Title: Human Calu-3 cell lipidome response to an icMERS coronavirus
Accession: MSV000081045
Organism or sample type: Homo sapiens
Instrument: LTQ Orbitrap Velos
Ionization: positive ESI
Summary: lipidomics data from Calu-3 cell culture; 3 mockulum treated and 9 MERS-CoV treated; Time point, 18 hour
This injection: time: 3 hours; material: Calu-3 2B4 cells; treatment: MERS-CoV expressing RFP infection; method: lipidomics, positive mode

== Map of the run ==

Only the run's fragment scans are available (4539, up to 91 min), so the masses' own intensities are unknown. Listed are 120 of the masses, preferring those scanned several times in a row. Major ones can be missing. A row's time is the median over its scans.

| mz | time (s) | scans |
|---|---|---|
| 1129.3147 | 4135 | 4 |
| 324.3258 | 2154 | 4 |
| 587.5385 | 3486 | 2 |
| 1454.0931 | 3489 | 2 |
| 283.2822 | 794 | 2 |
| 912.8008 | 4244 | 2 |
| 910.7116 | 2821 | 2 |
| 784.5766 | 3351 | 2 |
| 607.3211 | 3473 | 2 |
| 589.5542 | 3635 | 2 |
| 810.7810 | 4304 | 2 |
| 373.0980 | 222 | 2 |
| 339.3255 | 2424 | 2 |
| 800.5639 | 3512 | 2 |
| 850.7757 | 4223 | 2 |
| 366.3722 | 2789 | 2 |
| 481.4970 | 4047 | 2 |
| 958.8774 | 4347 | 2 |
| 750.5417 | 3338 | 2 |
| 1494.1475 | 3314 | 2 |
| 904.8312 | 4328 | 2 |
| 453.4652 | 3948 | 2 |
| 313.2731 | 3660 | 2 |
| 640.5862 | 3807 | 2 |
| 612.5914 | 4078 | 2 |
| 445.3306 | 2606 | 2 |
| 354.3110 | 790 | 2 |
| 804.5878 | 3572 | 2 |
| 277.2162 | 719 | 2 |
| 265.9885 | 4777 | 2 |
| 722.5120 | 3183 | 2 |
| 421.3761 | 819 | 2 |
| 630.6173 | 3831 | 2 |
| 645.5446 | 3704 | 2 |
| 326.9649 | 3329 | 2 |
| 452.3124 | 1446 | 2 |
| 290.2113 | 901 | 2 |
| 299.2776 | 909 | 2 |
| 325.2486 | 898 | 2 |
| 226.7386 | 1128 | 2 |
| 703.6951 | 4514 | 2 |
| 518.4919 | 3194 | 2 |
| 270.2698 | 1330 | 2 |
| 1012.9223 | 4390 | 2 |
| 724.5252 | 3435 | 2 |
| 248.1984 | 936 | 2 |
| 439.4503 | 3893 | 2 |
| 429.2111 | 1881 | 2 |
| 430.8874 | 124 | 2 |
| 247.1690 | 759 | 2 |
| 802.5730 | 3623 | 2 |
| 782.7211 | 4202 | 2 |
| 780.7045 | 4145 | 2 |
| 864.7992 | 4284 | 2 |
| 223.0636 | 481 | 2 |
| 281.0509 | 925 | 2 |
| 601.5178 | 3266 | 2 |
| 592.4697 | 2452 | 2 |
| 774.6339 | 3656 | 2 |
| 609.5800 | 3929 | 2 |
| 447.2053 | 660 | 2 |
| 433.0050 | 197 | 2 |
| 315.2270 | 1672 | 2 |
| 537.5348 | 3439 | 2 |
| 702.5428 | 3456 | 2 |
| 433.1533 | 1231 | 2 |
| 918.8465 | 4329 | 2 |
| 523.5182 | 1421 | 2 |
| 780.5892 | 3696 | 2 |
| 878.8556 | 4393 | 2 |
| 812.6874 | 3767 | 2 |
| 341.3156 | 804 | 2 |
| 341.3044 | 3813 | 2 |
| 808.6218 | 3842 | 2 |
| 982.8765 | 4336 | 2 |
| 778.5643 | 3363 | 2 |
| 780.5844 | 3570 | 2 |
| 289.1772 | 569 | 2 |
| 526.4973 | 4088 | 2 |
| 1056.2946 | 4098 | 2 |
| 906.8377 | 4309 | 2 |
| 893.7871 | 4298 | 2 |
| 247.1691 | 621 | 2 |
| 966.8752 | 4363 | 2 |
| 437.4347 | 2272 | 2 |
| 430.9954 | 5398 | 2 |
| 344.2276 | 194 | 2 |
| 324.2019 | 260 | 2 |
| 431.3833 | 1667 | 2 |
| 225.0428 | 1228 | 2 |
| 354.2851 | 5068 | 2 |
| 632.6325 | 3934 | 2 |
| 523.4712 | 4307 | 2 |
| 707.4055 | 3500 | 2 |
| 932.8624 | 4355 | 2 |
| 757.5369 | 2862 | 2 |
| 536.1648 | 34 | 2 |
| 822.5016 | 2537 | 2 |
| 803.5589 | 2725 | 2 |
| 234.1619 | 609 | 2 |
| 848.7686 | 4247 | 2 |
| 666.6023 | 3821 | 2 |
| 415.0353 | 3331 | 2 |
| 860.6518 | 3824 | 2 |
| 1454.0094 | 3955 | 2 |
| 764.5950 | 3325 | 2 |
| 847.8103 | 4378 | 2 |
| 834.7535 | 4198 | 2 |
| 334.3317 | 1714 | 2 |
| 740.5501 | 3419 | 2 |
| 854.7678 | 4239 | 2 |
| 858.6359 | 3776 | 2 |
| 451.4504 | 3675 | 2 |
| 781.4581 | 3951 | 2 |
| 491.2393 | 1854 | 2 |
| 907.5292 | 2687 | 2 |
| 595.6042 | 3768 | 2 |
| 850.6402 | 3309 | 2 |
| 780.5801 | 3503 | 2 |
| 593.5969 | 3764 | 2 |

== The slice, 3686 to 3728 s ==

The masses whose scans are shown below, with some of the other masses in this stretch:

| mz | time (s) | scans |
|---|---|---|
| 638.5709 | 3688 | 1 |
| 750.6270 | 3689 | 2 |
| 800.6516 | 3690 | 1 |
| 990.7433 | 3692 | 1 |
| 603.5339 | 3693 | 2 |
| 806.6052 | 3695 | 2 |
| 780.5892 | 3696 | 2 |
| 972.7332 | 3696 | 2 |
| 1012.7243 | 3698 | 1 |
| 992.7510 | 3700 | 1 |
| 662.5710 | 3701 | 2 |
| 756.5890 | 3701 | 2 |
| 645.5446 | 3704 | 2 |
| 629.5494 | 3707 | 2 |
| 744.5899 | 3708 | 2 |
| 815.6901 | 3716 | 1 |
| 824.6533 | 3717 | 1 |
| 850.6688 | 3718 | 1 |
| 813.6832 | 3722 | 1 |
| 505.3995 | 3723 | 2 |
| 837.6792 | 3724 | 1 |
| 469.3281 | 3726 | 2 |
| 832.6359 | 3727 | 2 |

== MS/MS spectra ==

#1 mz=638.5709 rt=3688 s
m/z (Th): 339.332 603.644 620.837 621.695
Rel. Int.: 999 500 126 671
Best ion formula, uncertain: C39H76NO5+. Much of the strong signal is not assigned to this ion.

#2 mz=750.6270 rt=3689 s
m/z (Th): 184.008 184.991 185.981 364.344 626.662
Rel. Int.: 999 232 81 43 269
Best ion formula, uncertain: C42H87NO7P+. What was isolated is the M+2 isotope of that ion.

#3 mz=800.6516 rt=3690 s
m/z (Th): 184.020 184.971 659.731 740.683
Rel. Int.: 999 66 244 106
Best ion formula, uncertain: C46H91NO7P+. A better scan would help confirm this. Much of the strong signal is not assigned to this ion.

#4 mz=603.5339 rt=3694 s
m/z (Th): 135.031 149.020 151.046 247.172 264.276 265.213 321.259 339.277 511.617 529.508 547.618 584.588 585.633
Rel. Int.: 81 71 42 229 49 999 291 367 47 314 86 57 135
Best ion formula, uncertain: C39H71O4+. A better scan would help confirm this.

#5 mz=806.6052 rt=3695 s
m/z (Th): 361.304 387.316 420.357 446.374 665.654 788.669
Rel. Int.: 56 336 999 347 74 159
Best ion formula, uncertain: C47H85NO7P+. A better scan would help confirm this.

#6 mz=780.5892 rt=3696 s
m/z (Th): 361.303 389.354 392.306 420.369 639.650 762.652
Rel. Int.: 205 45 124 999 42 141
Ion formula C45H83NO7P+; adduct and structure open. A better scan would help confirm this.

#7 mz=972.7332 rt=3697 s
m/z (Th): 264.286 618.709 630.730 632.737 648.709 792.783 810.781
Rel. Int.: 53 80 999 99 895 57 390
Ion formula C54H102NO13+; adduct and structure open. A better scan would help confirm this.

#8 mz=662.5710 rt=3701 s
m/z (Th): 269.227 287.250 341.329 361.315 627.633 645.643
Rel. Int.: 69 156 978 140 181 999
Best ion formula, uncertain: C41H76NO5+. A better scan would help confirm this. Much of the strong signal is not assigned to this ion.

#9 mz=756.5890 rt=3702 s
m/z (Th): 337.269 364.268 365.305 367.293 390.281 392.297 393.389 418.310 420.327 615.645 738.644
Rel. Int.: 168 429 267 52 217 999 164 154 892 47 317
Best ion formula, uncertain: C43H83NO7P+. A better scan would help confirm this.

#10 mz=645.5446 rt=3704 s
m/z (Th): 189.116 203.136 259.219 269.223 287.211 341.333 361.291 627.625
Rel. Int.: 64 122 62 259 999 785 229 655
Best ion formula, uncertain: C41H73O5+. A better scan would help confirm this. Much of the strong signal is not assigned to this ion.

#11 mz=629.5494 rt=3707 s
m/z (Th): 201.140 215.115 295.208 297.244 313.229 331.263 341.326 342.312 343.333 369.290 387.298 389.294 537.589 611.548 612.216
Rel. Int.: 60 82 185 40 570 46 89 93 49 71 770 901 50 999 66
Best ion formula, uncertain: C41H73O4+. Much of the strong signal is not assigned to this ion.

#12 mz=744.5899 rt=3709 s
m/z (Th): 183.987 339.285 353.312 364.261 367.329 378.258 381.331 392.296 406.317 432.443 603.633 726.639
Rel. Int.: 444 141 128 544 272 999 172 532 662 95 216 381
Best ion formula, uncertain: C42H83NO7P+. A better scan would help confirm this.

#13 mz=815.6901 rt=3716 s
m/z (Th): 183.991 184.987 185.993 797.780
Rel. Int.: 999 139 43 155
Tentatively the lipid SM 42:2;O2 (C47H93N2O6P, [M+H]+). What was isolated is the M+2 isotope of that ion.

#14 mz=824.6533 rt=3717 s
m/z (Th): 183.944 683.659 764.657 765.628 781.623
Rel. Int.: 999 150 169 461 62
Best ion formula, uncertain: C48H91NO7P+. A better scan would help confirm this. Much of the strong signal is not assigned to this ion.

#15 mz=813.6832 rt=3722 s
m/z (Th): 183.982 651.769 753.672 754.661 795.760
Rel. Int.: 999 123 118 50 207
Best ion formula, uncertain: C47H94N2O6P+. A better scan would help confirm this. Much of the strong signal is not assigned to this ion.

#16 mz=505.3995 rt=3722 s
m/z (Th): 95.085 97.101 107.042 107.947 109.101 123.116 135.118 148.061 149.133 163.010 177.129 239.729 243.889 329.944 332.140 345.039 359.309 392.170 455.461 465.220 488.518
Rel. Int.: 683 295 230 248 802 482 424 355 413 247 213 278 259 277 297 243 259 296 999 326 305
Best ion formula, uncertain: C30H53N2O4+. A better scan would help confirm this.

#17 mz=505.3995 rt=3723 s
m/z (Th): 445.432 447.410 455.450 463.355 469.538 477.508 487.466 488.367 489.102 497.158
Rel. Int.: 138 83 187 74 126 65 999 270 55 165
Best ion formula, uncertain: C30H53N2O4+. A better scan would help confirm this.

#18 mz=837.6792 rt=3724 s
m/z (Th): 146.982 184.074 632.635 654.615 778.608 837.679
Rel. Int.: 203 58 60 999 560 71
Likely the lipid SM 42:1;O2 (C47H95N2O6P, [M+Na]+).
Annotated peaks:
  837.679 = precursor
  778.608 = C44H86NNaO6P+ (C3H9N lost)
  654.615 = C42H81NNaO2+ (C5H14NO4P lost)
  632.635 = C42H82NO2+
  146.982 = C2H5NaO4P+

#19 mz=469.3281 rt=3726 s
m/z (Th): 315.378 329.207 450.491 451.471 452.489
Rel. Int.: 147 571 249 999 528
Best ion formula, uncertain: C28H46NaO4+.

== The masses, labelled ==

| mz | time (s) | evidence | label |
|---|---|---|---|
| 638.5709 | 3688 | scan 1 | tentatively C39H76NO5+ (the spectrum may be mixed) |
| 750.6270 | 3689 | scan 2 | perhaps an isotope peak of C42H87NO7P+ |
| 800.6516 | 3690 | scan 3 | tentatively C46H91NO7P+ (the spectrum may be mixed) |
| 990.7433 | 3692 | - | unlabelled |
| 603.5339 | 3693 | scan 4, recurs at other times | tentatively C39H71O4+ (perhaps background, or a peak's tail) |
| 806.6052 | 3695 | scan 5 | tentatively C47H85NO7P+ |
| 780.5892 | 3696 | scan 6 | probably C45H83NO7P+ |
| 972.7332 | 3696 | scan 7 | probably C54H102NO13+ |
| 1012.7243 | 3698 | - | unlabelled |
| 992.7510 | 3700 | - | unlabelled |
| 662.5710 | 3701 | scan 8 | tentatively C41H76NO5+ (the spectrum may be mixed) |
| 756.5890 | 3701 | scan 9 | tentatively C43H83NO7P+ |
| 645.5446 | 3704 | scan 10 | tentatively C41H73O5+ (the spectrum may be mixed) |
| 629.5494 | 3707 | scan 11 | tentatively C41H73O4+ (the spectrum may be mixed) |
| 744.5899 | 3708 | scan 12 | tentatively C42H83NO7P+ |
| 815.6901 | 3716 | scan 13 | perhaps an isotope peak of C47H94N2O6P+ |
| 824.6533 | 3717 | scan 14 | tentatively C48H91NO7P+ (the spectrum may be mixed) |
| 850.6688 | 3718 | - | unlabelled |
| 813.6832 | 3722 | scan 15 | tentatively C47H94N2O6P+ (the spectrum may be mixed) |
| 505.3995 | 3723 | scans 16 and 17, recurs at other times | tentatively C30H53N2O4+ (perhaps background, or a peak's tail) |
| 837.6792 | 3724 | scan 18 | likely SM 42:1;O2, C47H95N2O6P [M+Na]+ |
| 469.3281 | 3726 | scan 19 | tentatively C28H46NaO4+ |
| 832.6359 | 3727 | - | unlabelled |